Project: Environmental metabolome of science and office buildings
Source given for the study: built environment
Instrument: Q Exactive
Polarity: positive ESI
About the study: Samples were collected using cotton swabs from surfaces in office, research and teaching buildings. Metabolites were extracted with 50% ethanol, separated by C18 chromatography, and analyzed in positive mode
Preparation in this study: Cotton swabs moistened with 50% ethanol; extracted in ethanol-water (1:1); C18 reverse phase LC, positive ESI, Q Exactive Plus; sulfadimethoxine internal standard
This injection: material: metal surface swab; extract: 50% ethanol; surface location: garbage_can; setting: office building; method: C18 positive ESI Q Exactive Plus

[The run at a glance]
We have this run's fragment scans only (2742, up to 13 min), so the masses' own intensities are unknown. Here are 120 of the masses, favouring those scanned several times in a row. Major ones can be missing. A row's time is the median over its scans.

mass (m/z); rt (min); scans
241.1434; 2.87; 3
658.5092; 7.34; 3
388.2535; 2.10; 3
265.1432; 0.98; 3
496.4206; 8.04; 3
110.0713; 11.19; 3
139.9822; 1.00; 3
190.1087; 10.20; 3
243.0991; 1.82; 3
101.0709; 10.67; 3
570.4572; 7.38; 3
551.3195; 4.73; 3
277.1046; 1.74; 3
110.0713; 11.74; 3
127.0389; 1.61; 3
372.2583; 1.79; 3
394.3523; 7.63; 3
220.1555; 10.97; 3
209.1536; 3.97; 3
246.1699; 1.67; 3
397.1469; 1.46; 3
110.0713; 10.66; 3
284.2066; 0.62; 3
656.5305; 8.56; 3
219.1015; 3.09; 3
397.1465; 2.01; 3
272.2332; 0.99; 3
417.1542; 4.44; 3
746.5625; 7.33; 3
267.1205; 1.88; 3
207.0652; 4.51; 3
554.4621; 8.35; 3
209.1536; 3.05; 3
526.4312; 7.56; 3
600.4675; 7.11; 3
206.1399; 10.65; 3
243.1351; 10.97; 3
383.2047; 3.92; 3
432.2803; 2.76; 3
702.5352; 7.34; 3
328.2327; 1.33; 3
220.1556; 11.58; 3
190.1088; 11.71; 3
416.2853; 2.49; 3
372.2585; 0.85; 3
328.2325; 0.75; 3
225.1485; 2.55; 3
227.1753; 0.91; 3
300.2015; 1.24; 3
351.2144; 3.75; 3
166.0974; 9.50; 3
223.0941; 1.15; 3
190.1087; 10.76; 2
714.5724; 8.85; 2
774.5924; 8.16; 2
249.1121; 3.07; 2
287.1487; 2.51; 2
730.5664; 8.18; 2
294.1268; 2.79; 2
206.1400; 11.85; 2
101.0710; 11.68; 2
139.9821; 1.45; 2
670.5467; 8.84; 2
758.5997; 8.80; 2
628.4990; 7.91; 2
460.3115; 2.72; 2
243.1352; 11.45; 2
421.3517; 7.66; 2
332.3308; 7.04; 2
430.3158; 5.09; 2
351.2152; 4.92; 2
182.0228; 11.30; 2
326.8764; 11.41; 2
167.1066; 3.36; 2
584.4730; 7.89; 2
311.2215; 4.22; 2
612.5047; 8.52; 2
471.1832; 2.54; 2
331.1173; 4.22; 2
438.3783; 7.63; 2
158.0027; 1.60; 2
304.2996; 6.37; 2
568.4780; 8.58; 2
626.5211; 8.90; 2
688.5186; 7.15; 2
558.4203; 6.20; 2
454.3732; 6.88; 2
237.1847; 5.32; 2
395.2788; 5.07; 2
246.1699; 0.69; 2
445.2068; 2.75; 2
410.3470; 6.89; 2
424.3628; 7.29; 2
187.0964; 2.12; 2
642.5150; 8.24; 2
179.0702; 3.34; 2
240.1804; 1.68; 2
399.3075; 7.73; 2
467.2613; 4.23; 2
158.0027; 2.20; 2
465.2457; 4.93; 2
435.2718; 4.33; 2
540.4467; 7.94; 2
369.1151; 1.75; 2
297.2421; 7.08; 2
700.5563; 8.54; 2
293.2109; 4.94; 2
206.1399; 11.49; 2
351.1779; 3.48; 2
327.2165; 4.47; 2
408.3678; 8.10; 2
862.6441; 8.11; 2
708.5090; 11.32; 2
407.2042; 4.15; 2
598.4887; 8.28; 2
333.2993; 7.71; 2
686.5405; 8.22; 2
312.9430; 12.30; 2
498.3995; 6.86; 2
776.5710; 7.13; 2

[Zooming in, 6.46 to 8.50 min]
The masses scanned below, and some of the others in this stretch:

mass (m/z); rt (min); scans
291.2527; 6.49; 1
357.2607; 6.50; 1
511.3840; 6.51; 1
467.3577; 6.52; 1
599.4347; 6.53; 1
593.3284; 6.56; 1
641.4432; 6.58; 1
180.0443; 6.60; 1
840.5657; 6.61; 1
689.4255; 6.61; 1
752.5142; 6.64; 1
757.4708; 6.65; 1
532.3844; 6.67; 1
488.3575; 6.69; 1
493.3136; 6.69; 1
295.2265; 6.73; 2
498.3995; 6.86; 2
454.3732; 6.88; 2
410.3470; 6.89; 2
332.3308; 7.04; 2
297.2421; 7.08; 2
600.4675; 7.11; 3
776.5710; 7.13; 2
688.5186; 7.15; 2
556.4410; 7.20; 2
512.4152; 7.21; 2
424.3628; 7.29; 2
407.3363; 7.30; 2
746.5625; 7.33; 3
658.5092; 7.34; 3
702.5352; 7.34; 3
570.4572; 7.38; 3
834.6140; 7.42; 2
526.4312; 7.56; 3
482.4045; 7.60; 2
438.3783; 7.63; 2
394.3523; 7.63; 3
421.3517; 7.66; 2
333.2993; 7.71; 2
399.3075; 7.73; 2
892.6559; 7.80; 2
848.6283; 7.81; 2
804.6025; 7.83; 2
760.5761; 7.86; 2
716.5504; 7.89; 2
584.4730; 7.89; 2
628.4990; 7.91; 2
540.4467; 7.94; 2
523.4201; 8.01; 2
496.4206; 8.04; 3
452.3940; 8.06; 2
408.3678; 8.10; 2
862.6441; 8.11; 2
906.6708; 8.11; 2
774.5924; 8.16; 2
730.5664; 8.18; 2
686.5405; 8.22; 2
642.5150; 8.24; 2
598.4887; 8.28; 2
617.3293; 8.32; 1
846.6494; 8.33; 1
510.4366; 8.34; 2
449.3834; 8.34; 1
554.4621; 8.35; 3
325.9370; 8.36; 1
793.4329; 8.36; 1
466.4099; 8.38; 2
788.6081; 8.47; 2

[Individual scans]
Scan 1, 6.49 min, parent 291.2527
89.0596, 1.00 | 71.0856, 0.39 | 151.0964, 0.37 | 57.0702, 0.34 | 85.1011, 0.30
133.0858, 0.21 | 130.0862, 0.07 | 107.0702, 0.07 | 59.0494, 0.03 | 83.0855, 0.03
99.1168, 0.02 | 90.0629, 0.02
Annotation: [M+H]+ of C16H34O4; a weak lead is 2-[2-(2-decoxyethoxy)ethoxy]ethanol, CCCCCCCCCCOCCOCCOCCO or something close to it.
Annotated peaks:
- 57.0702 C4H9+
- 71.0856 C5H11+
- 85.1011 C6H13+
- 107.0702 C4H11O3+
- 151.0964 C6H15O4+

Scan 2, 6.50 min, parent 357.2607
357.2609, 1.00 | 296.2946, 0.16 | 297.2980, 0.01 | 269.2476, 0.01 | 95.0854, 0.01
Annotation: Best ion formula, uncertain: C18H38NaO5+. A better scan would help confirm this.

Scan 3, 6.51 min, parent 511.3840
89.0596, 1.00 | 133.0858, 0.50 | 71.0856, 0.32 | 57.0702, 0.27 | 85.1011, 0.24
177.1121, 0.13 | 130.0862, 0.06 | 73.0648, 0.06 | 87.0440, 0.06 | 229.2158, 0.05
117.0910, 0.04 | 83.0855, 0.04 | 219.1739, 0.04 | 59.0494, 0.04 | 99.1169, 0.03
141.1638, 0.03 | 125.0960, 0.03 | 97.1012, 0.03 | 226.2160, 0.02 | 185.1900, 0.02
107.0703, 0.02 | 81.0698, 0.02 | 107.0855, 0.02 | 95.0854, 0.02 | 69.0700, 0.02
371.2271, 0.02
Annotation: [M+H]+ of C26H54O9; a weak lead is CCCCCCCCCCOCCOCCOCCOCCOCCOCCOCCOCCO or something close to it. Likely class: Organooxygen compounds.
Annotated peaks:
- 57.0702 C4H9+
- 71.0856 C5H11+
- 73.0648 C4H9O+
- 83.0855 C6H11+
- 85.1011 C6H13+
- 87.0440 C4H7O2+
- 89.0596 C4H9O2+
- 117.0910 C6H13O2+
- 133.0858 C6H13O3+
- 177.1121 C8H17O4+
- 219.1739 C15H23O+
- 229.2158 C14H29O2+

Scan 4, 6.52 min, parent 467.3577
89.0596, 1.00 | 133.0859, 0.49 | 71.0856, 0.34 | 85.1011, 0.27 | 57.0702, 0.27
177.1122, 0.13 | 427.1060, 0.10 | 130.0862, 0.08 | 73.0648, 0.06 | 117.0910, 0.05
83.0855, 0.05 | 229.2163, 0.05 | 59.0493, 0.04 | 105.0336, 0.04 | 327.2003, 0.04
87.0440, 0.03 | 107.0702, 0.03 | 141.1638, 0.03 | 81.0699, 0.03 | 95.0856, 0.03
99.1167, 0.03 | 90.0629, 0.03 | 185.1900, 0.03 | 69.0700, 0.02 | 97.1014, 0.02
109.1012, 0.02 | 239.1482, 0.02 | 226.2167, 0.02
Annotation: [M+H]+ of C24H50O8; a weak lead is CCCCCCCCCCOCCOCCOCCOCCOCCOCCOCCO or something close to it. Likely class: Organooxygen compounds.
Annotated peaks:
- 57.0702 C4H9+
- 71.0856 C5H11+
- 73.0648 C4H9O+
- 83.0855 C6H11+
- 85.1011 C6H13+
- 89.0596 C4H9O2+
- 117.0910 C6H13O2+
- 133.0859 C6H13O3+
- 177.1122 C8H17O4+
- 229.2163 C14H29O2+

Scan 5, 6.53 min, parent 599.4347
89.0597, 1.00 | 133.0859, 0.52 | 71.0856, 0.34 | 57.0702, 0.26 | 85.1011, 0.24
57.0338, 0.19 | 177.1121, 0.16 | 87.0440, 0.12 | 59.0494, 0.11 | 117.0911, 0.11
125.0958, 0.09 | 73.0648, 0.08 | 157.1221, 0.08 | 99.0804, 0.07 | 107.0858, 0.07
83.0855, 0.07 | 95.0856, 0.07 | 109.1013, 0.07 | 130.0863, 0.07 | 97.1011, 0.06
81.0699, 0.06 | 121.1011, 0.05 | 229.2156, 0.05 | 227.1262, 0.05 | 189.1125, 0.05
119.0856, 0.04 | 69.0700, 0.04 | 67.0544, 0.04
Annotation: [M+H]+ of C30H62O11; a weak lead is CCCCCCCCCCOCCOCCOCCOCCOCCOCCOCCOCCOCCOCCO or something close to it. Likely class: Organooxygen compounds.
Annotated peaks:
- 57.0338 C3H5O+
- 57.0702 C4H9+
- 59.0494 C3H7O+
- 71.0856 C5H11+
- 73.0648 C4H9O+
- 81.0699 C6H9+
- 83.0855 C6H11+
- 85.1011 C6H13+
- 87.0440 C4H7O2+
- 89.0597 C4H9O2+
- 95.0856 C7H11+
- 97.1011 C7H13+
- 99.0804 C6H11O+
- 107.0858 C8H11+
- 109.1013 C8H13+
- 117.0911 C6H13O2+
- 119.0856 C9H11+
- 121.1011 C9H13+
- 125.0958 C8H13O+
- 133.0859 C6H13O3+
- 157.1221 C9H17O2+
- 177.1121 C8H17O4+
- 189.1125 C9H17O4+
- 229.2156 C14H29O2+

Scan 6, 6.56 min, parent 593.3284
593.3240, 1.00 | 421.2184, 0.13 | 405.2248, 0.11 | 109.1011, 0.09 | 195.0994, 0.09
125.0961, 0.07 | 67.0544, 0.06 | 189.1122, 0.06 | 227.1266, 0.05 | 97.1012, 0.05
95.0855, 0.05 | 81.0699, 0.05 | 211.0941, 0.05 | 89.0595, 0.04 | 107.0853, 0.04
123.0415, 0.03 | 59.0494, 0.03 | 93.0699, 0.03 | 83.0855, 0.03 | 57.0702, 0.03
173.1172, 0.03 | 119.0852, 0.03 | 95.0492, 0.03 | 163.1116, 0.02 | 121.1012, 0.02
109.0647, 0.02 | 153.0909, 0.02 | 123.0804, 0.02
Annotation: By mass alone: 173.1172 C9H17O3+, 163.1116 C11H15O+, 125.0961 C8H13O+, 123.0804 C8H11O+, 121.1012 C9H13+, 119.0852 C9H11+, 109.1011 C8H13+, 109.0647 C7H9O+, 107.0853 C8H11+, 97.1012 C7H13+, 95.0855 C7H11+, 95.0492 C6H7O+, 93.0699 C7H9+, 89.0595 C4H9O2+, 83.0855 C6H11+, 81.0699 C6H9+, 67.0544 C5H7+, 59.0494 C3H7O+, 57.0702 C4H9+.

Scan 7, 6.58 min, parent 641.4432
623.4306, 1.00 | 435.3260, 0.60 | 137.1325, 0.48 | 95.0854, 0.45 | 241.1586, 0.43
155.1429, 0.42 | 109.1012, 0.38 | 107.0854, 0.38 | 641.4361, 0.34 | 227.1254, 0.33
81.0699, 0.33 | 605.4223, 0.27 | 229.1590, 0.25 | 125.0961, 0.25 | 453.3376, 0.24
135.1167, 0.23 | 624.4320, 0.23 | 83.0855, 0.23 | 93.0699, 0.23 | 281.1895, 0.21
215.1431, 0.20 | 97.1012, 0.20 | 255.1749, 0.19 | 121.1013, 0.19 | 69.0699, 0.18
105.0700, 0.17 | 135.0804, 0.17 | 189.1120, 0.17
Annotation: Mass differences fit 2 H2O to 605.4223. By mass alone: 155.1429 C10H19O+, 137.1325 C10H17+, 135.1167 C10H15+, 135.0804 C9H11O+, 125.0961 C8H13O+, 121.1013 C9H13+, 109.1012 C8H13+, 107.0854 C8H11+, 105.0700 C8H9+, 97.1012 C7H13+, 95.0854 C7H11+, 93.0699 C7H9+, 83.0855 C6H11+, 81.0699 C6H9+, 69.0699 C5H9+.

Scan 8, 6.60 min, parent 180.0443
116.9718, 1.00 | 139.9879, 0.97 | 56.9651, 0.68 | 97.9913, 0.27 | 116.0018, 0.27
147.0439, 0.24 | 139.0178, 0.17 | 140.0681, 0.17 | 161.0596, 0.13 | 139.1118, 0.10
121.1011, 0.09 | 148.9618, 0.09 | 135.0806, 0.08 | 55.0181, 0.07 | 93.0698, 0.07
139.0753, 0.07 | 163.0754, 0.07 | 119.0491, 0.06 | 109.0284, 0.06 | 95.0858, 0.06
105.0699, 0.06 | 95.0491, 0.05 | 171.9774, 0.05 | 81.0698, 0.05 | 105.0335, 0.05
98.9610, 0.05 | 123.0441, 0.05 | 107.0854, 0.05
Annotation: By mass alone: 105.0699 C8H9+, 55.0181 C3H3O+.

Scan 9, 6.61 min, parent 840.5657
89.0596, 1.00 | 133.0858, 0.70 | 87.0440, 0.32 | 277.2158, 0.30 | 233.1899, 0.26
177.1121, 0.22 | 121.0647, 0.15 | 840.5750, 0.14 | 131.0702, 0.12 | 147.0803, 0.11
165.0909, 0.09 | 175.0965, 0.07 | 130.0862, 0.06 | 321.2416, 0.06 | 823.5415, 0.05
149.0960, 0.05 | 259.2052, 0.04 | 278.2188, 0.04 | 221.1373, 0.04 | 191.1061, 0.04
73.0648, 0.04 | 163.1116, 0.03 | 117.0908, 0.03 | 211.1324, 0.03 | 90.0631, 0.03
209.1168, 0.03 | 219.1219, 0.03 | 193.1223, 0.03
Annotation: C42H82NO15+; most likely C42H78O15 as [M+NH4]+. No structure assigned.
Annotated peaks:
- 87.0440 C4H7O2+
- 89.0596 C4H9O2+
- 121.0647 C8H9O+
- 131.0702 C6H11O3+
- 133.0858 C6H13O3+
- 147.0803 C10H11O+
- 149.0960 C10H13O+
- 165.0909 C10H13O2+
- 175.0965 C8H15O4+
- 177.1121 C8H17O4+
- 233.1899 C16H25O+
- 259.2052 C18H27O+
- 277.2158 C18H29O2+
- 321.2416 C20H33O3+
- 823.5415 C42H79O15+
- 840.5750 precursor

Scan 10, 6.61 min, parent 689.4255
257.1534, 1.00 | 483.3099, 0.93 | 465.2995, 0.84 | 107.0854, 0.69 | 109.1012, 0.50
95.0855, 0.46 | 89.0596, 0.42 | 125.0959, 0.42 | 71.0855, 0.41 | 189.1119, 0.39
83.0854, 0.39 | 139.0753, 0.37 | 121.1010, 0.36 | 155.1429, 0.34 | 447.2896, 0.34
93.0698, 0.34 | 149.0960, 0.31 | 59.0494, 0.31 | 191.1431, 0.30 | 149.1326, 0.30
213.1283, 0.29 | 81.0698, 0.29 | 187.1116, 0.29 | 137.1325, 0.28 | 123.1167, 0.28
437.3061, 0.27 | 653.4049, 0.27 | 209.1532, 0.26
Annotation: Best ion formula, uncertain: C39H61O10+.
Annotated peaks:
- 59.0494 C3H7O+
- 71.0855 C5H11+
- 81.0698 C6H9+
- 83.0854 C6H11+
- 93.0698 C7H9+
- 95.0855 C7H11+
- 107.0854 C8H11+
- 109.1012 C8H13+
- 121.1010 C9H13+
- 123.1167 C9H15+
- 125.0959 C8H13O+
- 137.1325 C10H17+
- 139.0753 C8H11O2+
- 149.0960 C10H13O+
- 149.1326 C11H17+
- 155.1429 C10H19O+
- 187.1116 C13H15O+
- 189.1119 C9H17O4+
- 191.1431 C13H19O+
- 209.1532 C13H21O2+
- 257.1534 C17H21O2+
- 437.3061 C29H41O3+
- 465.2995 C30H41O4+
- 483.3099 C30H43O5+
- 653.4049 C39H57O8+

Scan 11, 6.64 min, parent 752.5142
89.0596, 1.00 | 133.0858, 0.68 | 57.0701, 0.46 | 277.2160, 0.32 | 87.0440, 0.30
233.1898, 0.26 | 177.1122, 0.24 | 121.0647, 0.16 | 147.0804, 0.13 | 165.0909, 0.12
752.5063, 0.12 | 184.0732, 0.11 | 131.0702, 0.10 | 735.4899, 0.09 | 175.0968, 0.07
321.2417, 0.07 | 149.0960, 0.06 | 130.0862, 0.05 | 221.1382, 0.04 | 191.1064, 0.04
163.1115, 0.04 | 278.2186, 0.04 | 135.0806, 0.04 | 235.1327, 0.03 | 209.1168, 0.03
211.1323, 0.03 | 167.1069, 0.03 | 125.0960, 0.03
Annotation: [M+NH4]+ of C38H70O13, probably CC(C)(C)CC(C)(C)c1ccc(OCCOCCOCCOCCOCCOCCOCCOCCOCCOCCOCCOCCO)cc1. Likely class: Benzene and substituted derivatives.
Chance of each structure for C38H70O13 [M+NH4]+:
- CC(C)(C)CC(C)(C)c1ccc(OCCOCCOCCOCCOCCOCCOCCOCCOCCOCCOCCOCCO)cc1 (0.74)
- CCCCCCCCc1ccc(OCCOCCOCCOCCOCCOCCOCCOCCOCCOCCOCCOCCO)cc1 (0.04)
- none of these (0.22)
Annotated peaks:
- 57.0701 C4H9+
- 87.0440 C4H7O2+
- 89.0596 C4H9O2+
- 121.0647 C8H9O+
- 131.0702 C6H11O3+
- 133.0858 C6H13O3+
- 147.0804 C10H11O+
- 149.0960 C10H13O+
- 163.1115 C11H15O+
- 165.0909 C10H13O2+
- 175.0968 C8H15O4+
- 177.1122 C8H17O4+
- 191.1064 C12H15O2+
- 221.1382 C10H21O5+
- 233.1898 C16H25O+
- 277.2160 C18H29O2+
- 321.2417 C20H33O3+
- 735.4899 C38H71O13+
- 752.5063 precursor

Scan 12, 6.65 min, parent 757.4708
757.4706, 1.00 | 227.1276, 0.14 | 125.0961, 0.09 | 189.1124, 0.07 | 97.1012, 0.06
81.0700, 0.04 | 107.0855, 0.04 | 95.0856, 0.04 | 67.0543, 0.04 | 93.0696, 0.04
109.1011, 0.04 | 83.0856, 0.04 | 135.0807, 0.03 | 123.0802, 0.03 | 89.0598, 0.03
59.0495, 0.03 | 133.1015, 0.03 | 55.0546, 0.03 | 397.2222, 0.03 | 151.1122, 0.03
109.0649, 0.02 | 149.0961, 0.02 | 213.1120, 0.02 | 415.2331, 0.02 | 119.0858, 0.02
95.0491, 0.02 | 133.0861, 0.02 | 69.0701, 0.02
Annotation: Appears at about the same time as scan 11, and together they fit one molecule, C38H70O13, as [M+NH4]+ there and [M+Na]+ here. So this ion is probably C38H70NaO13+.
Annotated peaks:
- 55.0546 C4H7+
- 59.0495 C3H7O+
- 67.0543 C5H7+
- 69.0701 C5H9+
- 81.0700 C6H9+
- 83.0856 C6H11+
- 89.0598 C4H9O2+
- 93.0696 C7H9+
- 95.0491 C6H7O+
- 95.0856 C7H11+
- 97.1012 C7H13+
- 107.0855 C8H11+
- 109.0649 C7H9O+
- 109.1011 C8H13+
- 119.0858 C9H11+
- 123.0802 C8H11O+
- 125.0961 C8H13O+
- 133.0861 C6H13O3+
- 133.1015 C10H13+
- 135.0807 C9H11O+
- 149.0961 C10H13O+
- 151.1122 C10H15O+
- 189.1124 C9H17O4+
- 213.1120 C11H17O4+
- 227.1276 C12H19O4+
- 397.2222 C21H33O7+
- 415.2331 C21H35O8+
- 757.4706 precursor

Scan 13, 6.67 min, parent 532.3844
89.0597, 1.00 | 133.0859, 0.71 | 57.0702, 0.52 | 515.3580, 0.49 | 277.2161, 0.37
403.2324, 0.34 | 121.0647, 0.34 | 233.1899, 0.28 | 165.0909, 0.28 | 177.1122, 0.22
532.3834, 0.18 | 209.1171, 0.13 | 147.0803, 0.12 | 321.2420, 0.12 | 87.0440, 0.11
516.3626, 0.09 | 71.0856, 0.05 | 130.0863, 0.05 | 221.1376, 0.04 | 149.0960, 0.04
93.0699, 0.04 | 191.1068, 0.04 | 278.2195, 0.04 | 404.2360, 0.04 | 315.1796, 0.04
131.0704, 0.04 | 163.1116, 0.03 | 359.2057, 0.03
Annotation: [M+NH4]+ of C28H50O8, probably CC(C)(C)CC(C)(C)c1ccc(OCCOCCOCCOCCOCCOCCOCCO)cc1. Likely class: Benzene and substituted derivatives.
Chance of each structure for C28H50O8 [M+NH4]+:
- CC(C)(C)CC(C)(C)c1ccc(OCCOCCOCCOCCOCCOCCOCCO)cc1 (0.74)
- none of these (0.26)
Annotated peaks:
- 57.0702 C4H9+
- 71.0856 C5H11+
- 87.0440 C4H7O2+
- 93.0699 C7H9+
- 121.0647 C8H9O+
- 147.0803 C10H11O+
- 149.0960 C10H13O+
- 165.0909 C10H13O2+
- 191.1068 C12H15O2+
- 209.1171 C12H17O3+
- 233.1899 C16H25O+
- 277.2161 C18H29O2+
- 403.2324 C20H35O8+
- 515.3580 C28H51O8+
- 532.3834 precursor

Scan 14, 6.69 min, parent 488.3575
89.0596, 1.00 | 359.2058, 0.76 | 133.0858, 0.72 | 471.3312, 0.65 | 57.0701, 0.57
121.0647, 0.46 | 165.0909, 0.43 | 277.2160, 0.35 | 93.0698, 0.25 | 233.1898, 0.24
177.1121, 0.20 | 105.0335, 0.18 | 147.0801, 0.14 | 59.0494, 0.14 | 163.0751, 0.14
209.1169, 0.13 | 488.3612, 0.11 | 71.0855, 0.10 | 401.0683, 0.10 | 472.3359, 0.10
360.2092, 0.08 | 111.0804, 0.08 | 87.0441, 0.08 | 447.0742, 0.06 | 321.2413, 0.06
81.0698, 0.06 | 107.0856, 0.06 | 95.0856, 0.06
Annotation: [M+NH4]+ of C26H46O7, probably CC(C)(C)CC(C)(C)c1ccc(OCCOCCOCCOCCOCCOCCO)cc1. Likely class: Benzene and substituted derivatives.
Chance of each structure for C26H46O7 [M+NH4]+:
- CC(C)(C)CC(C)(C)c1ccc(OCCOCCOCCOCCOCCOCCO)cc1 (0.77)
- none of these (0.23)
Annotated peaks:
- 57.0701 C4H9+
- 59.0494 C3H7O+
- 71.0855 C5H11+
- 81.0698 C6H9+
- 87.0441 C4H7O2+
- 93.0698 C7H9+
- 95.0856 C7H11+
- 105.0335 C7H5O+
- 107.0856 C8H11+
- 111.0804 C7H11O+
- 121.0647 C8H9O+
- 147.0801 C10H11O+
- 163.0751 C10H11O2+
- 165.0909 C10H13O2+
- 209.1169 C12H17O3+
- 233.1898 C16H25O+
- 359.2058 C18H31O7+
- 471.3312 C26H47O7+
- 488.3612 precursor

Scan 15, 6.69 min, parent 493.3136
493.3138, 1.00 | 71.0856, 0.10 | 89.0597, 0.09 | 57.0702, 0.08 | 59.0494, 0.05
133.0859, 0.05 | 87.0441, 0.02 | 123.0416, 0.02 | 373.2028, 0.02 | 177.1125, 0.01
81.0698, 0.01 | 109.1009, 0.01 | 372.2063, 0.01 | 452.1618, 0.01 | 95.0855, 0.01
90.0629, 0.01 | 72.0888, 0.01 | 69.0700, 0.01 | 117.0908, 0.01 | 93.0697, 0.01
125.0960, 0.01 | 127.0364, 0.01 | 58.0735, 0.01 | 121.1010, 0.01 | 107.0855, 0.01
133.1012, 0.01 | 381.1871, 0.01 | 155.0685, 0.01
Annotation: Appears at about the same time as scan 14, and the two masses fit one molecule, C26H46O7, as [M+NH4]+ there and [M+Na]+ here. [M+Na]+ of C26H46O7, probably CC(C)(C)CC(C)(C)c1ccc(OCCOCCOCCOCCOCCOCCO)cc1. Likely class: Benzene and substituted derivatives. Another ion of the same compound would help confirm this.
Annotated peaks:
- 57.0702 C4H9+
- 59.0494 C3H7O+
- 69.0700 C5H9+
- 71.0856 C5H11+
- 81.0698 C6H9+
- 87.0441 C4H7O2+
- 93.0697 C7H9+
- 95.0855 C7H11+
- 107.0855 C8H11+
- 109.1009 C8H13+
- 117.0908 C6H13O2+
- 121.1010 C9H13+
- 123.0416 C5H8NaO2+
- 125.0960 C8H13O+
- 127.0364 C4H8NaO3+
- 133.1012 C10H13+
- 155.0685 C6H12NaO3+
- 381.1871 C18H30NaO7+
- 493.3138 precursor

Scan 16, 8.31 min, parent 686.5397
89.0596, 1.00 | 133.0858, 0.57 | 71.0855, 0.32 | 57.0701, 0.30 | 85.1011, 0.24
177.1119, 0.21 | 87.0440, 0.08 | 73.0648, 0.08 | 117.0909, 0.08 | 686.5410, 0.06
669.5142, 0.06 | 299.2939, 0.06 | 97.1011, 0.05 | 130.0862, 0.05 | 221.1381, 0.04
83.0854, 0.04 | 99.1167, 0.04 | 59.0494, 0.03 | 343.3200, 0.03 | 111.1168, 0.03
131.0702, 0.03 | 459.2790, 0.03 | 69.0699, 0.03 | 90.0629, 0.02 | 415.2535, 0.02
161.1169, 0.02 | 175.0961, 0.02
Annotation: [M+NH4]+ of C35H72O11; a weak lead is CCCCCCCCCCCCCCCOCCOCCOCCOCCOCCOCCOCCOCCOCCOCCO or something close to it. Likely class: Organooxygen compounds.
Chance of each structure for C35H72O11 [M+NH4]+:
- CCCCCCCCCCCCCCCOCCOCCOCCOCCOCCOCCOCCOCCOCCOCCO (0.40)
- none of these (0.60)
Annotated peaks:
- 57.0701 C4H9+
- 71.0855 C5H11+
- 73.0648 C4H9O+
- 85.1011 C6H13+
- 87.0440 C4H7O2+
- 89.0596 C4H9O2+
- 97.1011 C7H13+
- 117.0909 C6H13O2+
- 133.0858 C6H13O3+
- 177.1119 C8H17O4+
- 221.1381 C10H21O5+
- 299.2939 C19H39O2+
- 669.5142 C35H73O11+
- 686.5410 precursor

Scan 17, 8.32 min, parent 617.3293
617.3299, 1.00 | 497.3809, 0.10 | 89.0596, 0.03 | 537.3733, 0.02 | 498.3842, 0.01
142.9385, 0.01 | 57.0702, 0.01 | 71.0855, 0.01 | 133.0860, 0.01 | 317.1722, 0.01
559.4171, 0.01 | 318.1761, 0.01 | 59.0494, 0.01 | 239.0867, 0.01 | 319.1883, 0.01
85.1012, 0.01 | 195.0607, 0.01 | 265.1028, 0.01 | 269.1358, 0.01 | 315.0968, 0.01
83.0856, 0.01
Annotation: Best ion formula, uncertain: C30H45N6O8+. This spectrum alone may not be enough to confirm it.

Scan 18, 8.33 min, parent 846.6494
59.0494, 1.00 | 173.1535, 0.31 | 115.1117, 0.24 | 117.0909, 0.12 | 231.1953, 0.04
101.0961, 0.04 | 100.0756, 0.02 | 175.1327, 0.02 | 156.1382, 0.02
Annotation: C43H92NO14+; most likely C43H88O14 as [M+NH4]+. No structure assigned. Likely class: Organooxygen compounds. A better scan would help confirm this.
Chance of each structure for C43H88O14 [M+NH4]+:
- CCCCCCCCCCCCOCC(C)OCC(C)OCC(C)OCC(C)OCC(C)OCCOCCOCCOCCOCCOCCOCCOCCO (in silico) (0.10)
- none of these (0.90)
Annotated peaks:
- 59.0494 C3H7O+
- 101.0961 C6H13O+
- 115.1117 C7H15O+
- 117.0909 C6H13O2+
- 173.1535 C10H21O2+
- 231.1953 C13H27O3+

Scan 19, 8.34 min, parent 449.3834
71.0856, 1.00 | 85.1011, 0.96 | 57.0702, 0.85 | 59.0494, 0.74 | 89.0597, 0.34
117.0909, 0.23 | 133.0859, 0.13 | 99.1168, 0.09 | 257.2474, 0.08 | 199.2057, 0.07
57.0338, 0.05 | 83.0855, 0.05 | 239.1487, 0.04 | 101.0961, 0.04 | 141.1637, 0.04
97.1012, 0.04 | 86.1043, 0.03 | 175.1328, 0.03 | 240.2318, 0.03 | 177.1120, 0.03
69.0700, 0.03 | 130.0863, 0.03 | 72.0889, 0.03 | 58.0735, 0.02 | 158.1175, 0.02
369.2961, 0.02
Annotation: C25H53O6+; most likely C25H52O6 as [M+H]+. No structure assigned. Likely class: Organooxygen compounds.
Chance of each structure for C25H52O6 [M+H]+:
- CCCCCCCCCCCCOCC(C)OCC(C)OCC(C)OCCOCCO (0.13)
- CCCCCCCCCCOCC(C)OCC(C)OCC(C)OCC(C)OCC(C)O (in silico) (0.06)
- CCCCCCCCCCOC(C)COC(C)COC(C)COC(C)COC(C)CO (0.04)
- none of these (0.77)
Annotated peaks:
- 57.0338 C3H5O+
- 57.0702 C4H9+
- 59.0494 C3H7O+
- 71.0856 C5H11+
- 83.0855 C6H11+
- 85.1011 C6H13+
- 99.1168 C7H15+
- 101.0961 C6H13O+
- 117.0909 C6H13O2+
- 199.2057 C13H27O+
- 239.1487 C10H23O6+
- 257.2474 C16H33O2+

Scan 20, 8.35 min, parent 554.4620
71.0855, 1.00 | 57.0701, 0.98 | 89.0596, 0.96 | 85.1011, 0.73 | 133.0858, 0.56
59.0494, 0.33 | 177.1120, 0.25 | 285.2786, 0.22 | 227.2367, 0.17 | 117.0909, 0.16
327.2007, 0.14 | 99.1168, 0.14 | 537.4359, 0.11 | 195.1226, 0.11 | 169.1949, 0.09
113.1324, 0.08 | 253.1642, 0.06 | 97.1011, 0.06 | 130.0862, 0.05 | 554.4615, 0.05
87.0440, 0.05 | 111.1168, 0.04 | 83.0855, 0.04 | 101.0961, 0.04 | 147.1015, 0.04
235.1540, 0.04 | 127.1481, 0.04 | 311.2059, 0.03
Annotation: [M+NH4]+ of C29H60O8; a weak lead is CCCCCCCCCCCCCCCOCCOCCOCCOCCOCCOCCOCCO or something close to it.
Annotated peaks:
- 57.0701 C4H9+
- 59.0494 C3H7O+
- 71.0855 C5H11+
- 85.1011 C6H13+
- 87.0440 C4H7O2+
- 97.1011 C7H13+
- 99.1168 C7H15+
- 111.1168 C8H15+
- 113.1324 C8H17+
- 117.0909 C6H13O2+
- 169.1949 C12H25+
- 195.1226 C8H19O5+
- 227.2367 C15H31O+
- 253.1642 C11H25O6+
- 285.2786 C18H37O2+
- 327.2007 C14H31O8+
- 537.4359 C29H61O8+
- 554.4615 precursor

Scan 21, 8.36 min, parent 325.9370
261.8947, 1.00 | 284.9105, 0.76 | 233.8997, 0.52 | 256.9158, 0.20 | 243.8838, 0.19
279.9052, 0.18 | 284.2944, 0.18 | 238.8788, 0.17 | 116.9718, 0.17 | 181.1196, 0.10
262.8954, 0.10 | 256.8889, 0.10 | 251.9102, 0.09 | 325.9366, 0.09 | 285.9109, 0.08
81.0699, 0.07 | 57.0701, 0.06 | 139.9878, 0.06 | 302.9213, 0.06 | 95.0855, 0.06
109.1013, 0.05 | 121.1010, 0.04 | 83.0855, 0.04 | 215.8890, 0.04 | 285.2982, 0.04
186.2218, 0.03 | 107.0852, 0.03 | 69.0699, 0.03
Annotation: Likely inorganic or metal-containing ion.

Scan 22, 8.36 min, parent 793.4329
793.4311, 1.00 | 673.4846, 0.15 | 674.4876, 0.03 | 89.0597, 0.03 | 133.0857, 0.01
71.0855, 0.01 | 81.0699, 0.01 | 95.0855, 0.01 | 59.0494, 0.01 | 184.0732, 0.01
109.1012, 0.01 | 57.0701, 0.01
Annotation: By mass alone: 133.0857 C6H13O3+, 109.1012 C8H13+, 95.0855 C7H11+, 89.0597 C4H9O2+, 81.0699 C6H9+, 71.0855 C5H11+, 59.0494 C3H7O+, 57.0701 C4H9+.

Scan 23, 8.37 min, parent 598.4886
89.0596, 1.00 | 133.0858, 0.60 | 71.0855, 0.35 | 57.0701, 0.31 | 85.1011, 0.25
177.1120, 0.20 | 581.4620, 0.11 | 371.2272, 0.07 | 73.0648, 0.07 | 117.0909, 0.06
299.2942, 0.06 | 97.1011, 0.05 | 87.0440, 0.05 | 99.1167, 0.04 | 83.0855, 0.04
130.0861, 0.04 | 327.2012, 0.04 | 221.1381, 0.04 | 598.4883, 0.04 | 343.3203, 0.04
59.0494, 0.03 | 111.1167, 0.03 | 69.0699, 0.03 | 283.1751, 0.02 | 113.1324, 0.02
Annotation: [M+NH4]+ of C31H64O9; a weak lead is CCCCCCCCCCCCCCCOCCOCCOCCOCCOCCOCCOCCOCCO or something close to it. Likely class: Organooxygen compounds.
Annotated peaks:
- 57.0701 C4H9+
- 71.0855 C5H11+
- 73.0648 C4H9O+
- 83.0855 C6H11+
- 85.1011 C6H13+
- 87.0440 C4H7O2+
- 97.1011 C7H13+
- 99.1167 C7H15+
- 117.0909 C6H13O2+
- 299.2942 C19H39O2+
- 327.2012 C14H31O8+
- 371.2272 C16H35O9+
- 581.4620 C31H65O9+
- 598.4883 precursor

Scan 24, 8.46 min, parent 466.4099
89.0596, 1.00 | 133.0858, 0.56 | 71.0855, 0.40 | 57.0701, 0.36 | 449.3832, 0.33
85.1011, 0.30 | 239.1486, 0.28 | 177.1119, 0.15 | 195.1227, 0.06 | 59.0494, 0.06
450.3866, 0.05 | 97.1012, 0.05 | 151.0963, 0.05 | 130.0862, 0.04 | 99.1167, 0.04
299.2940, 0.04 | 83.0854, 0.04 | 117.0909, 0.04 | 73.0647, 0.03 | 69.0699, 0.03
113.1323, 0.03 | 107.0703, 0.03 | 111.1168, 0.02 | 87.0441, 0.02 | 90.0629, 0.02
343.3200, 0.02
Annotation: Elutes with scan 19, and together they fit one molecule, C25H52O6, as [M+H]+ there and [M+NH4]+ here. [M+NH4]+ of C25H52O6; a weak lead is CCCCCCCCCCCCCCCOCCOCCOCCOCCOCCO or something close to it. Likely class: Organooxygen compounds.
Annotated peaks:
- 57.0701 C4H9+
- 59.0494 C3H7O+
- 71.0855 C5H11+
- 85.1011 C6H13+
- 97.1012 C7H13+
- 99.1167 C7H15+
- 151.0963 C6H15O4+
- 195.1227 C8H19O5+
- 239.1486 C10H23O6+
- 449.3832 C25H53O6+

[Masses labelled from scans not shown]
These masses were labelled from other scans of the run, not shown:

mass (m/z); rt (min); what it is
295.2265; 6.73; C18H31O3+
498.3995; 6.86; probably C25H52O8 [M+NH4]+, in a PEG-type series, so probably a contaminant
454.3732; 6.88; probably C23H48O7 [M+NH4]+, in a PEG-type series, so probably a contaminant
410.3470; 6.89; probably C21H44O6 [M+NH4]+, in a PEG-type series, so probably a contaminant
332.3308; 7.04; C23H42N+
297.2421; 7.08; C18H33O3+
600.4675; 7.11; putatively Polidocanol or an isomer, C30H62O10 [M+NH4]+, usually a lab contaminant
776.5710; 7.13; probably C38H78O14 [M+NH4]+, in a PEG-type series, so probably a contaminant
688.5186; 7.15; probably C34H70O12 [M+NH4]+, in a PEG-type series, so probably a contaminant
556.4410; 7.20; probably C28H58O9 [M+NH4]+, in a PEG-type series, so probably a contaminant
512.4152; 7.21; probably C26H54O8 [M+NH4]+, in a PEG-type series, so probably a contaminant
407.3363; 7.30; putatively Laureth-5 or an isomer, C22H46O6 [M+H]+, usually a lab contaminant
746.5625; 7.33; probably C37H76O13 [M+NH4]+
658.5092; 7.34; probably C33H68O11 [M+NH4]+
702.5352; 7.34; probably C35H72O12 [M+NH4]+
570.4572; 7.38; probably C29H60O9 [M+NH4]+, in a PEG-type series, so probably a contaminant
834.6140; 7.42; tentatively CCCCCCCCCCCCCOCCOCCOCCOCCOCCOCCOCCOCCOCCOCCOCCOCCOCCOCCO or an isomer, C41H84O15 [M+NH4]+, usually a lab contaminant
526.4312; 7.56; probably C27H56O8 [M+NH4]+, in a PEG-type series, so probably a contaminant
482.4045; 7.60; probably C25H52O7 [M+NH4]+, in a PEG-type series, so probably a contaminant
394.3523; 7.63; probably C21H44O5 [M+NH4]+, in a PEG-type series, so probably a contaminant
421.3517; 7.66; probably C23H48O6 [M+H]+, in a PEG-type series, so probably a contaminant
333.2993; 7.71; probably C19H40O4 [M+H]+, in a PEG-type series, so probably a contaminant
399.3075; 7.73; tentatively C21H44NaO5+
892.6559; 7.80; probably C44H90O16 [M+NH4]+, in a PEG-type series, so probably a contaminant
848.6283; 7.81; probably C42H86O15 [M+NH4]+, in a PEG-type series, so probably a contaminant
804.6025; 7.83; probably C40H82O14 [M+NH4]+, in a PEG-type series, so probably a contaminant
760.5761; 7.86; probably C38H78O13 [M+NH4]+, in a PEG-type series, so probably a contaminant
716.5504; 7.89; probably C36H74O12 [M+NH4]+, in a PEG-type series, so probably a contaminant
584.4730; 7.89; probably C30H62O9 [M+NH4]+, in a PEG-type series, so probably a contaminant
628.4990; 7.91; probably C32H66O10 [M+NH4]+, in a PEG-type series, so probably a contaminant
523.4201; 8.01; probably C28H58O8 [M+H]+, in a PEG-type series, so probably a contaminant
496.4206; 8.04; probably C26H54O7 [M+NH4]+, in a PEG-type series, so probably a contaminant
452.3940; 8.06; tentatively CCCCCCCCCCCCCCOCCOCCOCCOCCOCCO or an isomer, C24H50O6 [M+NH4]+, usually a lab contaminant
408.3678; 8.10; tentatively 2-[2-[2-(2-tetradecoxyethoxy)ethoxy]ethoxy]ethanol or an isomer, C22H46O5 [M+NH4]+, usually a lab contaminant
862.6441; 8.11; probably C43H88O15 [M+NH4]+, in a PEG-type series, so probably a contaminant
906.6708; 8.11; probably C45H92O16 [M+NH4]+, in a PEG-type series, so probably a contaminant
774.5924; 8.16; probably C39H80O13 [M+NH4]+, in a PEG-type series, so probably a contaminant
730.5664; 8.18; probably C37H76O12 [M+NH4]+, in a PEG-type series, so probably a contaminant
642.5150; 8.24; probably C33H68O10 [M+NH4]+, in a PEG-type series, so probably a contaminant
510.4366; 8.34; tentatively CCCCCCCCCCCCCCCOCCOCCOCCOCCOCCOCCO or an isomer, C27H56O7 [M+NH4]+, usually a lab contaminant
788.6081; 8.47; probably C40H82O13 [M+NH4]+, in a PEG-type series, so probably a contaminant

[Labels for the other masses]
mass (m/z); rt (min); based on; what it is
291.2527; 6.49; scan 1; tentatively 2-[2-(2-decoxyethoxy)ethoxy]ethanol or an isomer, C16H34O4 [M+H]+, usually a lab contaminant
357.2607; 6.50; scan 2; tentatively C18H38NaO5+
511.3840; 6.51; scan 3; tentatively CCCCCCCCCCOCCOCCOCCOCCOCCOCCOCCOCCO or an isomer, C26H54O9 [M+H]+, usually a lab contaminant
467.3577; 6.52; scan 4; tentatively CCCCCCCCCCOCCOCCOCCOCCOCCOCCOCCO or an isomer, C24H50O8 [M+H]+, usually a lab contaminant
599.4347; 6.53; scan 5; tentatively CCCCCCCCCCOCCOCCOCCOCCOCCOCCOCCOCCOCCOCCO or an isomer, C30H62O11 [M+H]+, usually a lab contaminant
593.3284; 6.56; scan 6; unassigned
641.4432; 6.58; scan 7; unassigned
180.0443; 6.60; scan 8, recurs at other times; unassigned (perhaps background, or a peak's tail)
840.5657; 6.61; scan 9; probably C42H78O15 [M+NH4]+
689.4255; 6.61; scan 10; tentatively C39H61O10+
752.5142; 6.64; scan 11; likely CC(C)(C)CC(C)(C)c1ccc(OCCOCCOCCOCCOCCOCCOCCOCCOCCOCCOCCOCCO)cc1, C38H70O13 [M+NH4]+, usually a lab contaminant
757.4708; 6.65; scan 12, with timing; probably [M+Na]+ of the molecule that gives 752.5142 (C38H70O13), usually a lab contaminant
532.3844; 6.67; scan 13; likely CC(C)(C)CC(C)(C)c1ccc(OCCOCCOCCOCCOCCOCCOCCO)cc1, C28H50O8 [M+NH4]+, usually a lab contaminant
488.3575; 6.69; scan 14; likely CC(C)(C)CC(C)(C)c1ccc(OCCOCCOCCOCCOCCOCCO)cc1, C26H46O7 [M+NH4]+, usually a lab contaminant
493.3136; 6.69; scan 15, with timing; probably [M+Na]+ of the molecule that gives 488.3575 (C26H46O7), usually a lab contaminant
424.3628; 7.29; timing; probably [M+NH4]+ of the molecule that gives 407.3363 (putatively Laureth-5 or an isomer), usually a lab contaminant
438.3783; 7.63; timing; probably [M+NH4]+ of the molecule that gives 421.3517 (C23H48O6), in a PEG-type series, so probably a contaminant
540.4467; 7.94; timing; probably [M+NH4]+ of the molecule that gives 523.4201 (C28H58O8), in a PEG-type series, so probably a contaminant
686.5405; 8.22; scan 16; tentatively CCCCCCCCCCCCCCCOCCOCCOCCOCCOCCOCCOCCOCCOCCOCCO or an isomer, C35H72O11 [M+NH4]+, usually a lab contaminant
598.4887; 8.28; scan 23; tentatively CCCCCCCCCCCCCCCOCCOCCOCCOCCOCCOCCOCCOCCO or an isomer, C31H64O9 [M+NH4]+, usually a lab contaminant
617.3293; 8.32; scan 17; tentatively C30H45N6O8+
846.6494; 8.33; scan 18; probably C43H88O14 [M+NH4]+, in a PEG-type series, so probably a contaminant
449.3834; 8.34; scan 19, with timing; probably [M+H]+ of the molecule that gives 466.4099 (tentatively CCCCCCCCCCCCCCCOCCOCCOCCOCCOCCO or an isomer), usually a lab contaminant
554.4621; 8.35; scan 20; tentatively CCCCCCCCCCCCCCCOCCOCCOCCOCCOCCOCCOCCO or an isomer, C29H60O8 [M+NH4]+, usually a lab contaminant
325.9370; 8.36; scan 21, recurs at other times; probably an inorganic or metal-containing ion (perhaps background, or a peak's tail)
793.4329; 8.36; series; likely a PEG-type polymer or detergent, in a series 44.026 Da apart in neutral mass
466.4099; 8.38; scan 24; tentatively CCCCCCCCCCCCCCCOCCOCCOCCOCCOCCO or an isomer, C25H52O6 [M+NH4]+, usually a lab contaminant

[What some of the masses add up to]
- At 6.64 min, 2 masses probably come from one molecule, likely CC(C)(C)CC(C)(C)c1ccc(OCCOCCOCCOCCOCCOCCOCCOCCOCCOCCOCCOCCO)cc1 (C38H70O13), usually a lab contaminant: 752.5142 [M+NH4]+ and 757.4708 [M+Na]+.
- At 6.69 min, 2 masses probably come from one molecule, likely CC(C)(C)CC(C)(C)c1ccc(OCCOCCOCCOCCOCCOCCO)cc1 (C26H46O7), usually a lab contaminant: 488.3575 [M+NH4]+ and 493.3136 [M+Na]+.
- At 7.30 min, 2 masses probably come from one molecule, putatively Laureth-5 or an isomer (C22H46O6), usually a lab contaminant: 407.3363 [M+H]+ and 424.3628 [M+NH4]+.
- At 7.66 min, 2 masses probably come from one molecule, C23H48O6, in a PEG-type series, so probably a contaminant: 421.3517 [M+H]+ and 438.3783 [M+NH4]+.
- At 8.01 min, 2 masses probably come from one molecule, C28H58O8, in a PEG-type series, so probably a contaminant: 523.4201 [M+H]+ and 540.4467 [M+NH4]+.
- At 8.38 min, 2 masses probably come from one molecule, tentatively CCCCCCCCCCCCCCCOCCOCCOCCOCCOCCO or an isomer (C25H52O6), usually a lab contaminant: 466.4099 [M+NH4]+ and 449.3834 [M+H]+.